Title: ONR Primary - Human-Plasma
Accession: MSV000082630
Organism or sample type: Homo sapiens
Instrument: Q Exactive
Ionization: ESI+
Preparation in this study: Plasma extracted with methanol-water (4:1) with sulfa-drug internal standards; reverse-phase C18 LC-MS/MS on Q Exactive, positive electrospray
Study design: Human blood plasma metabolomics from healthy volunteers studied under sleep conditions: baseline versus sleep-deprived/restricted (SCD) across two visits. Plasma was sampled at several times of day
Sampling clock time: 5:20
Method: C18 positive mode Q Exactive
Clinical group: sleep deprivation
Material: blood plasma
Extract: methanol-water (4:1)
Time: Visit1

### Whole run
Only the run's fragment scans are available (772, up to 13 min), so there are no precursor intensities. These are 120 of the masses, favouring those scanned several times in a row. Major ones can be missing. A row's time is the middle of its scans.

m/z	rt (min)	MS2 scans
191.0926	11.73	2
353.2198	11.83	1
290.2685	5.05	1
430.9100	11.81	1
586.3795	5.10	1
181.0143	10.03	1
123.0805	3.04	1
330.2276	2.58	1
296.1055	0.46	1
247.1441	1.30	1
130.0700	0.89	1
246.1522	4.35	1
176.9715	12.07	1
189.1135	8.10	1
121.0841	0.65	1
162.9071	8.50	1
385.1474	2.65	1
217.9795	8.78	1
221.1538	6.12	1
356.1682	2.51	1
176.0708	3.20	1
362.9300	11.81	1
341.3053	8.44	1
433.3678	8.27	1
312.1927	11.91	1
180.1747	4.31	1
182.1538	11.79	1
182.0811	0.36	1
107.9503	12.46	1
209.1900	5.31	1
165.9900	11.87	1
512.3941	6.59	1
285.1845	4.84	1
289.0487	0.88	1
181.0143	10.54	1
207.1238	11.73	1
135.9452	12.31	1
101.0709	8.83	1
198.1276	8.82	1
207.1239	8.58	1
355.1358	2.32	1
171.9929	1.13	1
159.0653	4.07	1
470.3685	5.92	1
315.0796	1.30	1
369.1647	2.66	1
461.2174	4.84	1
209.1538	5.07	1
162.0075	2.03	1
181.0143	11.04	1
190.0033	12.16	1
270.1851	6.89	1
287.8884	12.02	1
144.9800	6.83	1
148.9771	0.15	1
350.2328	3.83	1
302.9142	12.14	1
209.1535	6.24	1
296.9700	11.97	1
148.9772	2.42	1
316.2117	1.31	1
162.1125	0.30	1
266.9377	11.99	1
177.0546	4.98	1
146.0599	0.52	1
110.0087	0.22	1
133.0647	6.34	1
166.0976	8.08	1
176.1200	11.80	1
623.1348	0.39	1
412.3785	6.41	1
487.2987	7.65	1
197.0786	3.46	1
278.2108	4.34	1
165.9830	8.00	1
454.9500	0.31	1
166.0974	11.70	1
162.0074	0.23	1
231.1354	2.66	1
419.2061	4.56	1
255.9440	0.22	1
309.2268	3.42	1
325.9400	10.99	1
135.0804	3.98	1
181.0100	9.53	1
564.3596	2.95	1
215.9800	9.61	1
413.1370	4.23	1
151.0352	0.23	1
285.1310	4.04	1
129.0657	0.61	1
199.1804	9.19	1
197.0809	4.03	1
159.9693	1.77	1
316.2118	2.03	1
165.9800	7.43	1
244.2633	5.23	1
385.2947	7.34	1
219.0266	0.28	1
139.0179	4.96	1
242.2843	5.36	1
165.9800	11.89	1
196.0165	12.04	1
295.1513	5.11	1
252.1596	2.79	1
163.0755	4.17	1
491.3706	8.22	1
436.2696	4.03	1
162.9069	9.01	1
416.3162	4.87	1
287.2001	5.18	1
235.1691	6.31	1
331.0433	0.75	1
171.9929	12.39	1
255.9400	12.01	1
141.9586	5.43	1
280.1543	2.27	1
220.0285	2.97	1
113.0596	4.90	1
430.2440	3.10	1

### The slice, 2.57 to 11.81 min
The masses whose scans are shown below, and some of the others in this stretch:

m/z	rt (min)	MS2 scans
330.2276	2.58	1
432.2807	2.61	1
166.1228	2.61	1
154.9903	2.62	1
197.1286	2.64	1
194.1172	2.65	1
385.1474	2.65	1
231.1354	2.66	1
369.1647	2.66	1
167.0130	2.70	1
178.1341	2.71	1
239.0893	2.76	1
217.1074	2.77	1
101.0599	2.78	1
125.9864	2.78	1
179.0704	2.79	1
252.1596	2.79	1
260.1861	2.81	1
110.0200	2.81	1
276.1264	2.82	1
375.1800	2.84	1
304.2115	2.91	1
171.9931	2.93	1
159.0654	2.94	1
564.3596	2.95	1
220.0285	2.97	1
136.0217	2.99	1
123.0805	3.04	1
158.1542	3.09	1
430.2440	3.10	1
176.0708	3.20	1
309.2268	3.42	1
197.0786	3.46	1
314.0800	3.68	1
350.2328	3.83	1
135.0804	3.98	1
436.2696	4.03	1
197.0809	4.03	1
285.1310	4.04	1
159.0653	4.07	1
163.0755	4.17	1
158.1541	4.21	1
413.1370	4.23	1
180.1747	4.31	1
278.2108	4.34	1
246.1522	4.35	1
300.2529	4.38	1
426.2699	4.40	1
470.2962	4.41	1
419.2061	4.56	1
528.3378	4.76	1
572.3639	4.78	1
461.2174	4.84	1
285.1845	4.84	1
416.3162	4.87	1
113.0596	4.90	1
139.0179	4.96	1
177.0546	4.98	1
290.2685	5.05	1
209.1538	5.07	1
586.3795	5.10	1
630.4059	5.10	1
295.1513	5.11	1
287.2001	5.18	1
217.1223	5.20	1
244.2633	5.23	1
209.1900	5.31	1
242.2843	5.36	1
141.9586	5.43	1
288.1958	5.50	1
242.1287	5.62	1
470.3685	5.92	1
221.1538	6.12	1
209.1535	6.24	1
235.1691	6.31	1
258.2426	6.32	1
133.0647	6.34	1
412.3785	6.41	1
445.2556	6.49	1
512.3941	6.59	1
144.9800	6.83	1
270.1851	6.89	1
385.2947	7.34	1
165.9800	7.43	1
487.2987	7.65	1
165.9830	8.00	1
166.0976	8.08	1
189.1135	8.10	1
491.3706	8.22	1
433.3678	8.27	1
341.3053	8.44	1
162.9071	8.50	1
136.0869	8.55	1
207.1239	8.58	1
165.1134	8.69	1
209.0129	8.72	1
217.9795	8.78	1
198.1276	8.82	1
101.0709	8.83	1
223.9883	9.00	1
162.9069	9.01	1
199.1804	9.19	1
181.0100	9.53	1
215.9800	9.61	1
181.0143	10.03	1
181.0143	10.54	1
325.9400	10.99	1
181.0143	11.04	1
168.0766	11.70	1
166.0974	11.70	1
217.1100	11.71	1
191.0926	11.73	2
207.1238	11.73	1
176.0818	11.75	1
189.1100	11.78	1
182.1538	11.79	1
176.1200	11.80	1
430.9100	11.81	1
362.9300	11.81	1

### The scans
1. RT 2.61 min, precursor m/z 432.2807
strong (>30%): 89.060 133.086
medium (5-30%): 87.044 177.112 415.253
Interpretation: [M+NH4]+ of C18H38O10, probably Nonaethylene glycol, OCCOCCOCCOCCOCCOCCOCCOCCOCCO. (p = 0.88). Likely class: Organooxygen compounds.
Fragment ions: 415.253 C18H39O10+ loss of NH3 | 177.112 C8H17O4+ from *CCOCCOCCOCCO | 133.086 C6H13O3+ from *CCOCCOCCO | 89.060 C4H9O2+ from *CCOCCO | 87.044 C4H7O2+
Ranked candidates for C18H38O10 [M+NH4]+: 0.88 Nonaethylene glycol, OCCOCCOCCOCCOCCOCCOCCOCCOCCO | 0.12 something else

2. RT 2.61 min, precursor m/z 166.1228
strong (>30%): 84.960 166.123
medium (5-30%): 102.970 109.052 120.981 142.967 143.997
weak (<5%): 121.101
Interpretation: Tentative composition C10H16NO+.

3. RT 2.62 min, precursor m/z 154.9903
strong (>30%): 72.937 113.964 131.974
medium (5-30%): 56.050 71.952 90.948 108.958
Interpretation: Likely inorganic or metal-containing ion. (p = 0.80)

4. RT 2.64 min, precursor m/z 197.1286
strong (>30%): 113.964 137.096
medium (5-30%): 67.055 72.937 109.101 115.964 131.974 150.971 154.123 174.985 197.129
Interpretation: The ion is C10H17N2O2+. (p = 0.97).
Fragment ions: 197.129 C10H17N2O2+ (precursor) | 154.123 C9H16NO+ loss of HNCO | 137.096 C9H13O+ loss of CH4N2O | 109.101 C8H13+ loss of C2H4N2O2 | 67.055 C5H7+

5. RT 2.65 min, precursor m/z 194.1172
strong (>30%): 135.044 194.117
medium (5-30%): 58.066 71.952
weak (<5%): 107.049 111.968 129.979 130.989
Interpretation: C11H16NO2+; most likely C11H16NO2 as [M]+. No structure assigned. (p = 0.81).
Fragment ions: 194.117 C11H16NO2+ (precursor) | 135.044 C8H7O2+ loss of C3H9N | 107.049 C7H7O+ loss of C4H9NO | 58.066 C3H8N+
Ranked candidates for C11H16NO2 [M]+: 0.48 (4-carboxyphenyl)methyl-trimethylazanium, C[N+](C)(C)Cc1ccc(C(=O)O)cc1 | 0.03 (3-carboxyphenyl)methyl-trimethylazanium, C[N+](C)(C)Cc1cccc(C(=O)O)c1 | 0.49 something else

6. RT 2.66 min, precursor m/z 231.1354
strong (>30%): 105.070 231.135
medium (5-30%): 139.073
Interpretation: [M+H]+ of C11H14N6; best candidate, uncertain: 2-N-[(2-methylphenyl)methyl]-1,3,5-triazine-2,4,6-triamine, Cc1ccccc1CNc1nc(N)nc(N)n1. (p = 0.51). Likely class: Benzene and substituted derivatives.
Ranked candidates for C11H14N6 [M+H]+: 0.51 2-N-[(2-methylphenyl)methyl]-1,3,5-triazine-2,4,6-triamine, Cc1ccccc1CNc1nc(N)nc(N)n1 | 0.04 2-N-[(4-methylphenyl)methyl]-1,3,5-triazine-2,4,6-triamine, Cc1ccc(CNc2nc(N)nc(N)n2)cc1 | 0.45 something else

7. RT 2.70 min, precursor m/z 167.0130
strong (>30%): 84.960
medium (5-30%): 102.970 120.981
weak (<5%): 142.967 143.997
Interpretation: Likely inorganic or metal-containing ion. (p = 0.80)

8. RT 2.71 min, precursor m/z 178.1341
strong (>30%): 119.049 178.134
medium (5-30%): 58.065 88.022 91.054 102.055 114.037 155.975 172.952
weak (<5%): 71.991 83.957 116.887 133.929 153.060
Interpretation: Tentative composition C10H16N3+. This spectrum alone may not be enough to confirm it.

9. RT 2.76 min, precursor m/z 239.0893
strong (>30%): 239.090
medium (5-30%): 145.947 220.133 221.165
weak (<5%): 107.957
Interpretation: Tentative composition C10H16NaO5+. Another ion of the same compound would help confirm this.

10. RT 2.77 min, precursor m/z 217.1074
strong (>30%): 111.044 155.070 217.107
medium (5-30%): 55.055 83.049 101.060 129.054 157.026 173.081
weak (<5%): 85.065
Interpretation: C10H17O5+; most likely C10H16O5 as [M+H]+. No structure assigned. (p = 0.81).
Fragment ions: 217.107 C10H17O5+ (precursor) | 173.081 C8H13O4+ loss of C2H4O | 155.070 C8H11O3+ loss of C2H6O2 | 129.054 C6H9O3+ loss of C4H8O2 | 111.044 C6H7O2+ | 101.060 C5H9O2+ | 85.065 C5H9O+ | 83.049 C5H7O+ | 55.055 C4H7+

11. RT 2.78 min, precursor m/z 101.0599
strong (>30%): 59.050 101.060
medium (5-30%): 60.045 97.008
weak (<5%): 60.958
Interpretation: C5H9O2+; most likely C5H8O2 as [M+H]+. No structure assigned. (p = 0.82).
Fragment ions: 101.060 C5H9O2+ (precursor) | 59.050 C3H7O+ loss of C2H2O
Ranked candidates: 0.37 Acetylacetone, CC(=O)CC(C)=O as [M+H]+ | 0.04 3-hydroxyisovaleric acid, CC(C)(O)CC(=O)O as [M+H-H2O]+ | 0.04 Isopropenyl acetate, C=C(C)OC(C)=O as [M+H]+ | 0.55 something else

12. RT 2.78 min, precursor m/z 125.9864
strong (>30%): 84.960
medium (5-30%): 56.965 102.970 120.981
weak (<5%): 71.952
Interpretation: Reads as calcium adduct ion (CaC3H4NO2+). (p = 0.65)

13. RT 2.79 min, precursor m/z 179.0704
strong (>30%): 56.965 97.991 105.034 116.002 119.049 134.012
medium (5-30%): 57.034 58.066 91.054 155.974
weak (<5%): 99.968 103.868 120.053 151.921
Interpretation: Tentative composition C10H11O3+. This spectrum alone may not be enough to confirm it.

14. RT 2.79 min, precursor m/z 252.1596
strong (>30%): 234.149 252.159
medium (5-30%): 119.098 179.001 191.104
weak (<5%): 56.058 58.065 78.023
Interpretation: Tentative composition C14H22NO3+. (p = 0.84).
Fragment ions: 252.159 C14H22NO3+ (precursor) | 234.149 C14H20NO2+ loss of H2O | 58.065 C3H8N+
Ranked candidates for C14H21NO3 [M+H]+: 0.16 (2,3-dimethoxyphenyl)-piperidin-4-ylmethanol, COc1cccc(C(O)C2CCNCC2)c1OC | 0.05 3-(2,6-dimethoxyphenyl)-1,5-dimethylpyrrolidin-3-ol, COc1cccc(OC)c1C1(O)CC(C)N(C)C1 | 0.03 3-(2,6-dimethoxyphenyl)-1-methylpiperidin-3-ol, COc1cccc(OC)c1C1(O)CCCN(C)C1 | 0.76 something else

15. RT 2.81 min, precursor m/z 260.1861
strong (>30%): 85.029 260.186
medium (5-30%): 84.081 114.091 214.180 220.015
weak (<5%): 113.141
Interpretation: Tentative composition C13H26NO4+. (p = 0.83).
Fragment ions: 260.186 C13H26NO4+ (precursor) | 214.180 C12H24NO2+ loss of CH2O2 | 114.091 C6H12NO+ | 85.029 C4H5O2+ | 84.081 C5H10N+

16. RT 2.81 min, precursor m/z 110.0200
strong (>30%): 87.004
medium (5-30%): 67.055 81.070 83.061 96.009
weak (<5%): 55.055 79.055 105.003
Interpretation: Unknown.

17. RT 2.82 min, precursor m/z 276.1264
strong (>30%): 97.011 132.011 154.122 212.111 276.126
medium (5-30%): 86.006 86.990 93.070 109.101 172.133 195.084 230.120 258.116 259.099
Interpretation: The ion is C12H22NO4S+. (p = 1.00).
Fragment ions: 276.126 C12H22NO4S+ (precursor) | 259.099 C12H19O4S+ loss of NH3 | 258.116 C12H20NO3S+ loss of H2O | 230.120 C11H20NO2S+ loss of CH2O2 | 195.084 C11H15OS+ | 172.133 C9H18NO2+ | 154.122 C9H16NO+ | 132.011 C4H6NO2S+ | 109.101 C8H13+ | 97.011 C5H5S+ | 93.070 C7H9+ | 86.990 C3H3OS+ | 86.006 C3H4NS+

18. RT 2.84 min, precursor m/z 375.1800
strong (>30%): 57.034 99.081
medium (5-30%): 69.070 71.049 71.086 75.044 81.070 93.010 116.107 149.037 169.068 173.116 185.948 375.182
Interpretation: By mass alone: 116.107 C6H14NO+, 99.081 C6H11O+, 81.070 C6H9+, 75.044 C3H7O2+, 71.086 C5H11+, 71.049 C4H7O+, 69.070 C5H9+, 57.034 C3H5O+.

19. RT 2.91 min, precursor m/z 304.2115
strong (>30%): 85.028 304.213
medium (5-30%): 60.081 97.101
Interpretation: Likely the lipid CAR 8:0;O (C15H29NO5, [M+H]+). (p = 0.79).
Fragment ions: 304.213 C15H30NO5+ (precursor) | 97.101 C7H13+ | 85.028 C4H5O2+ | 60.081 C3H10N+

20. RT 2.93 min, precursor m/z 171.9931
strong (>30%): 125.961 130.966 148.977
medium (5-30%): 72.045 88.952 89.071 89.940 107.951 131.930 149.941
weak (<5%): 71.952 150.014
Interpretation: Likely inorganic or metal-containing ion. (p = 0.80)

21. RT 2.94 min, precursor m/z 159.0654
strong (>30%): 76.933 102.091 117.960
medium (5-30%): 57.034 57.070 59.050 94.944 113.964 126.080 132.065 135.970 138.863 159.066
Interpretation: Likely inorganic or metal-containing ion. This scan alone may not settle the call. (p = 0.78)

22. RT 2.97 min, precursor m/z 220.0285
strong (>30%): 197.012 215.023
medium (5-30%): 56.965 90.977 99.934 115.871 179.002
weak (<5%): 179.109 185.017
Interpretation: Likely metal adduct ion. (p = 0.87)

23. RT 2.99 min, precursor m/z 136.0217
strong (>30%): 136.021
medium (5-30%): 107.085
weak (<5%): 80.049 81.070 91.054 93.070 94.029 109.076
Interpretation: Not annotated.

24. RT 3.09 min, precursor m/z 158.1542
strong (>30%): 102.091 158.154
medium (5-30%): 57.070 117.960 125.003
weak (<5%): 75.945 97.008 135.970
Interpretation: C9H20NO+; most likely C9H19NO as [M+H]+. No structure assigned. This scan alone may not settle the call. (p = 0.86).
Fragment ions: 158.154 C9H20NO+ (precursor) | 102.091 C5H12NO+ loss of C4H8 | 57.070 C4H9+

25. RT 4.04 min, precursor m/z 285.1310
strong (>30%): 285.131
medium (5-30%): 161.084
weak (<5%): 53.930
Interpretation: The ion is C12H22NaO6+. This scan alone may not settle the call.

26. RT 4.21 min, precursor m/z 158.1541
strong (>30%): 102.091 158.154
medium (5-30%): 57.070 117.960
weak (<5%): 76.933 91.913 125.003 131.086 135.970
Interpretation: C9H20NO+; most likely C9H19NO as [M+H]+. No structure assigned. This scan alone may not settle the call. (p = 0.87).
Fragment ions: 158.154 C9H20NO+ (precursor) | 102.091 C5H12NO+ loss of C4H8 | 57.070 C4H9+

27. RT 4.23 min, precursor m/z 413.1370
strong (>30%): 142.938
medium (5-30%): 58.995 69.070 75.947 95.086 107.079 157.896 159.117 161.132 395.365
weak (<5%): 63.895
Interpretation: By mass alone: 161.132 C12H17+, 159.117 C12H15+, 95.086 C7H11+, 69.070 C5H9+.

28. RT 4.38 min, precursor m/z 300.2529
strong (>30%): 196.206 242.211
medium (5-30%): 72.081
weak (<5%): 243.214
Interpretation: C17H34NO3+; most likely C17H33NO3 as [M+H]+. No structure assigned. (p = 0.97).
Fragment ions: 242.211 C14H28NO2+ loss of C3H6O | 196.206 C13H26N+ | 72.081 C4H10N+

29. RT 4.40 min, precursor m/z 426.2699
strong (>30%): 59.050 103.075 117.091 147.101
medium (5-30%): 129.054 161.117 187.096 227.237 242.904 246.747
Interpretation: Tentative composition C19H40NO9+. (p = 0.63).
Fragment ions: 227.237 C15H31O+ | 187.096 C9H15O4+ | 161.117 C8H17O3+ | 147.101 C7H15O3+ | 129.054 C6H9O3+ | 117.091 C6H13O2+ | 103.075 C5H11O2+ | 59.050 C3H7O+

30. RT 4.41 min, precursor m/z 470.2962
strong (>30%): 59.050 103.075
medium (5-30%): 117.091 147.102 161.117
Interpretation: The ion is C21H44NO10+. (p = 0.97).
Fragment ions: 161.117 C8H17O3+ | 147.102 C7H15O3+ | 117.091 C6H13O2+ | 103.075 C5H11O2+ | 59.050 C3H7O+

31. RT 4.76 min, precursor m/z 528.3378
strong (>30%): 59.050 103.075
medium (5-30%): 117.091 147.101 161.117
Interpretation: C24H50NO11+; most likely C24H46O11 as [M+NH4]+. No structure assigned. (p = 0.95).
Fragment ions: 161.117 C8H17O3+ | 147.101 C7H15O3+ | 117.091 C6H13O2+ | 103.075 C5H11O2+ | 59.050 C3H7O+

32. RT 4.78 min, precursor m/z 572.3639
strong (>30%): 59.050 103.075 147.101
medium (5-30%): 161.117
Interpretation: C26H54NO12+; most likely C26H50O12 as [M+NH4]+. No structure assigned. (p = 0.92).
Fragment ions: 161.117 C8H17O3+ | 147.101 C7H15O3+ | 103.075 C5H11O2+ | 59.050 C3H7O+
Ranked candidates for C26H50O12 [M+NH4]+: 0.11 C#CCOCCOCCOCCOCCOCCOCCOCCOCCOCCOCCOCCOC | 0.89 something else

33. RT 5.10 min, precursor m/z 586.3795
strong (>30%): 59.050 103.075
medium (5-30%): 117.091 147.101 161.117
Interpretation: C27H56NO12+; most likely C27H52O12 as [M+NH4]+. No structure assigned. (p = 0.92).
Fragment ions: 161.117 C8H17O3+ | 147.101 C7H15O3+ | 117.091 C6H13O2+ | 103.075 C5H11O2+ | 59.050 C3H7O+

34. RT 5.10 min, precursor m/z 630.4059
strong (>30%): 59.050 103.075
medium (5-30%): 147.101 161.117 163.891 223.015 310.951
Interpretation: C29H60NO13+; most likely C29H56O13 as [M+NH4]+. No structure assigned. (p = 0.92).
Fragment ions: 161.117 C8H17O3+ | 147.101 C7H15O3+ | 103.075 C5H11O2+ | 59.050 C3H7O+

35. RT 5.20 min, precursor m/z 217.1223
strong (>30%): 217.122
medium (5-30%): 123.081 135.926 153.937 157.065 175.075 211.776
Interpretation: The ion is C14H17O2+. (p = 0.99).
Fragment ions: 217.122 C14H17O2+ (precursor) | 175.075 C11H11O2+ loss of C3H6 | 157.065 C11H9O+ loss of C3H8O | 123.081 C8H11O+ loss of C6H6O

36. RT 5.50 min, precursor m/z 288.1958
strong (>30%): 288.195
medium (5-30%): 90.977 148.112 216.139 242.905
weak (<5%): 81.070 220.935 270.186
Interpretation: The ion is C18H26NO2+. (p = 0.90).
Fragment ions: 288.195 C18H26NO2+ (precursor) | 270.186 C18H24NO+ loss of H2O | 216.139 C14H18NO+ loss of C4H8O | 148.112 C10H14N+ | 81.070 C6H9+

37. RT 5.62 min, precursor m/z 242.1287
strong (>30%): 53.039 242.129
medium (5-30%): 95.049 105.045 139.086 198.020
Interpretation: C14H16N3O+; most likely C14H15N3O as [M+H]+. No structure assigned. (p = 0.82).
Fragment ions: 242.129 C14H16N3O+ (precursor) | 139.086 C7H11N2O+ | 105.045 C6H5N2+ | 95.049 C6H7O+ | 53.039 C4H5+

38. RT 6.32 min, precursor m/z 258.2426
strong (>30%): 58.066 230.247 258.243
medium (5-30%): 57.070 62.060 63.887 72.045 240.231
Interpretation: C15H32NO2+; most likely C15H31NO2 as [M+H]+. No structure assigned. (p = 0.84).
Fragment ions: 258.243 C15H32NO2+ (precursor) | 230.247 C14H32NO+ loss of CO | 72.045 C3H6NO+ | 62.060 C2H8NO+ | 58.066 C3H8N+ | 57.070 C4H9+
Ranked candidates for C15H31NO2 [M+H]+: 0.20 CCCCCCCCCCCCN(C=O)CCO (in silico) | 0.80 something else

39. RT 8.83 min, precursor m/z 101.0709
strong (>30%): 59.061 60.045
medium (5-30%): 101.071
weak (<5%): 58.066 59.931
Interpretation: Tentative composition C4H9N2O+. (p = 0.88).
Fragment ions: 101.071 C4H9N2O+ (precursor) | 60.045 C2H6NO+ loss of C2H3N | 59.061 C2H7N2+ loss of C2H2O | 58.066 C3H8N+ loss of HNCO

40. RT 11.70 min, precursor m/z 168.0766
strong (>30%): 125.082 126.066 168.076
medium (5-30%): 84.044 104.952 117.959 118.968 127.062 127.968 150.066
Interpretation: C7H10N3O2+; most likely C7H9N3O2 as [M+H]+. No structure assigned. (p = 0.96).
Fragment ions: 168.076 C7H10N3O2+ (precursor) | 150.066 C7H8N3O+ loss of H2O | 126.066 C5H8N3O+ loss of C2H2O | 84.044 C4H6NO+ loss of C3H4N2O

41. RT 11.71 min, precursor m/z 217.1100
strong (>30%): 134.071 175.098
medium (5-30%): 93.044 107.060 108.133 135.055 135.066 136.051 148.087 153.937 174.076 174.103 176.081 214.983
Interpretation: By mass alone: 174.103 C10H12N3+, 148.087 C8H10N3+, 134.071 C7H8N3+, 107.060 C6H7N2+.

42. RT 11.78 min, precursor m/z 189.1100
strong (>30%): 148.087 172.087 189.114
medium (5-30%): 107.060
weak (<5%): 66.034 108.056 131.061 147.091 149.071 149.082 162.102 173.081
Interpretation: By mass alone: 107.060 C6H7N2+, 66.034 C4H4N+.

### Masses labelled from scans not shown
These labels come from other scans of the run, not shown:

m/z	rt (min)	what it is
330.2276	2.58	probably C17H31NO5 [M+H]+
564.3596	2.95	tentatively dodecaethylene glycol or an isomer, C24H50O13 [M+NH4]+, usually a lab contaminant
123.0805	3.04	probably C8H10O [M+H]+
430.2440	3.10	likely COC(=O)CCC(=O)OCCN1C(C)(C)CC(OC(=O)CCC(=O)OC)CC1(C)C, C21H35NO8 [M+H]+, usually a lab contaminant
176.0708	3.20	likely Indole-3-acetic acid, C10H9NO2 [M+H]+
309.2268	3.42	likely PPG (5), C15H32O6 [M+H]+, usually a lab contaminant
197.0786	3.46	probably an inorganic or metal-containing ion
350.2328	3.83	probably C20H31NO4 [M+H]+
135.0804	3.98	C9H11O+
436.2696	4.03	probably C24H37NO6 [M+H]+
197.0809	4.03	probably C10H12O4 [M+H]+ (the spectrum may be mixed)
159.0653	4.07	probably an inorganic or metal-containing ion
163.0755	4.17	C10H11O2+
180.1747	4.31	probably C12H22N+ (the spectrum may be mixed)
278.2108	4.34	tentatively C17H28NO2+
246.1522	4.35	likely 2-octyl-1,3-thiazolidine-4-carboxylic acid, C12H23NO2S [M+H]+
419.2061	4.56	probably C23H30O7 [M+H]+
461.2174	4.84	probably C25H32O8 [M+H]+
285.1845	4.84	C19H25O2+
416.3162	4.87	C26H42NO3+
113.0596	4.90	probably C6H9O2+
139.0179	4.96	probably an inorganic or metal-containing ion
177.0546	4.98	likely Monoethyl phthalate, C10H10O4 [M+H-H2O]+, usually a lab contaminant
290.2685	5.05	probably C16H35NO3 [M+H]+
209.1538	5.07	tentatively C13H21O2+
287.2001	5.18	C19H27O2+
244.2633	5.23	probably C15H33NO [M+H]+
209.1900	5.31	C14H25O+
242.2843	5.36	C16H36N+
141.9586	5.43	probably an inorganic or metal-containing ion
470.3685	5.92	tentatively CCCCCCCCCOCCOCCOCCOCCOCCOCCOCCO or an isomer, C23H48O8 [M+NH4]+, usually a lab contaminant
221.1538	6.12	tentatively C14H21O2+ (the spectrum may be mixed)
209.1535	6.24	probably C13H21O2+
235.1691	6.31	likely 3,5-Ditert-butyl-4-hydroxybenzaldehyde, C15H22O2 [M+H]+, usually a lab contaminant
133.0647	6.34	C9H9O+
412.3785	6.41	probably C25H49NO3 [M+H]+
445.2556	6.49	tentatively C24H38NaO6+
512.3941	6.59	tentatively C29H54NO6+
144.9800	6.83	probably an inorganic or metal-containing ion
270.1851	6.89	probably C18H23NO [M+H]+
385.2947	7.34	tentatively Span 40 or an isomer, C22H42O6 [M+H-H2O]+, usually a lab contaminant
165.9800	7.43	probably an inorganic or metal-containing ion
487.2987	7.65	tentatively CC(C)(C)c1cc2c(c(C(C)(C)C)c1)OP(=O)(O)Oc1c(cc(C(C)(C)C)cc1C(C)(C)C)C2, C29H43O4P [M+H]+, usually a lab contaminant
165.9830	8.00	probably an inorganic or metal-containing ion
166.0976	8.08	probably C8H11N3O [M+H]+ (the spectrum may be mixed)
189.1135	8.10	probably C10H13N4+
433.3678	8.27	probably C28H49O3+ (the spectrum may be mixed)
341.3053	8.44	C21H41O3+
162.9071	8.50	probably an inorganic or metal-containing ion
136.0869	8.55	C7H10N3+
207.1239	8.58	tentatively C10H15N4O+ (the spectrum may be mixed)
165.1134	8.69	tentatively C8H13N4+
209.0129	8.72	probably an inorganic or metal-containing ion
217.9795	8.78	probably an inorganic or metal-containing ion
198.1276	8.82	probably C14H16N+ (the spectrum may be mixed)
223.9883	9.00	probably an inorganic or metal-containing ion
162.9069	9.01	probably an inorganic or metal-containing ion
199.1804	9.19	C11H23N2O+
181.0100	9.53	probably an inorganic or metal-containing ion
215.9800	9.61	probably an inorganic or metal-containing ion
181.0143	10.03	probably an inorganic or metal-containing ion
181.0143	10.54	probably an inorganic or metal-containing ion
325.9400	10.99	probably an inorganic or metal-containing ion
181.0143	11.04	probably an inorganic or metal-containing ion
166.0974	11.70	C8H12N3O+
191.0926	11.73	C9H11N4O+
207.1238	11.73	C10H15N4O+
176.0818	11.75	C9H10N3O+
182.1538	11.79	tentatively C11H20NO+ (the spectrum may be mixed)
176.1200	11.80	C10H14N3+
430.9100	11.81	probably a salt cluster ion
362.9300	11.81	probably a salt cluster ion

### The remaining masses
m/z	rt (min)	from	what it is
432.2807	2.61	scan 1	likely Nonaethylene glycol, C18H38O10 [M+NH4]+, usually a lab contaminant
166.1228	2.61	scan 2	tentatively C10H16NO+
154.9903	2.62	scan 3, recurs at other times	probably an inorganic or metal-containing ion (perhaps background, or a peak's tail)
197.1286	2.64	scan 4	C10H17N2O2+
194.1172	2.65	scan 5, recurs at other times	probably C11H16NO2 [M]+ (perhaps background, or a peak's tail)
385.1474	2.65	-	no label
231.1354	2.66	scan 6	tentatively 2-N-[(2-methylphenyl)methyl]-1,3,5-triazine-2,4,6-triamine, C11H14N6 [M+H]+
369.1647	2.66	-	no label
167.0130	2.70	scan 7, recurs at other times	probably an inorganic or metal-containing ion (perhaps background, or a peak's tail)
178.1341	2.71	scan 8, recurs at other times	tentatively C10H16N3+ (perhaps background, or a peak's tail)
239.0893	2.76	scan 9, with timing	probably [M+Na]+ of the molecule that gives 217.1074 (C10H16O5)
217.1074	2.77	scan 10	probably C10H16O5 [M+H]+
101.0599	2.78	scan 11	probably C5H8O2 [M+H]+
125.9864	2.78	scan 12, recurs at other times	probably a calcium adduct ion (perhaps background, or a peak's tail)
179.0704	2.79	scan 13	tentatively C10H11O3+
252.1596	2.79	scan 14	tentatively C14H22NO3+
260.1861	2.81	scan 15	tentatively C13H26NO4+
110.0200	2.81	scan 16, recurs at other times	no label (perhaps background, or a peak's tail)
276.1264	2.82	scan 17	C12H22NO4S+
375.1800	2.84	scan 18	no label
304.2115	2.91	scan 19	likely CAR 8:0;O, C15H29NO5 [M+H]+
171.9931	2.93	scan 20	probably an inorganic or metal-containing ion
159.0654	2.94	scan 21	probably an inorganic or metal-containing ion
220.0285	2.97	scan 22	probably a metal adduct ion
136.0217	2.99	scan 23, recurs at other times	no label (perhaps background, or a peak's tail)
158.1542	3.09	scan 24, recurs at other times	probably C9H19NO [M+H]+ (perhaps background, or a peak's tail)
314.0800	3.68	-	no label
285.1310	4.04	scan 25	probably C12H22NaO6+
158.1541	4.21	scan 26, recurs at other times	probably C9H19NO [M+H]+ (perhaps background, or a peak's tail)
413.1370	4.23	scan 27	no label
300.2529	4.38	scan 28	probably C17H33NO3 [M+H]+
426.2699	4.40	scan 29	tentatively C19H40NO9+
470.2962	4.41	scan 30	C21H44NO10+
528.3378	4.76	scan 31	probably C24H46O11 [M+NH4]+
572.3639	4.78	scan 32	probably C26H50O12 [M+NH4]+
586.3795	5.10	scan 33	probably C27H52O12 [M+NH4]+
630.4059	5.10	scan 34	probably C29H56O13 [M+NH4]+
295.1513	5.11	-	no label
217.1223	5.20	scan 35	C14H17O2+
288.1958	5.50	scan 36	C18H26NO2+
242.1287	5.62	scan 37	probably C14H15N3O [M+H]+
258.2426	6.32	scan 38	probably C15H31NO2 [M+H]+
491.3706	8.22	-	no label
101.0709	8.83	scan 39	tentatively C4H9N2O+
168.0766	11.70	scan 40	probably C7H9N3O2 [M+H]+
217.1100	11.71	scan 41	no label
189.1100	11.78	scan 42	no label

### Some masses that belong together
- At 2.77 min, 2 masses probably come from one molecule, C10H16O5: 217.1074 [M+H]+ and 239.0893 [M+Na]+.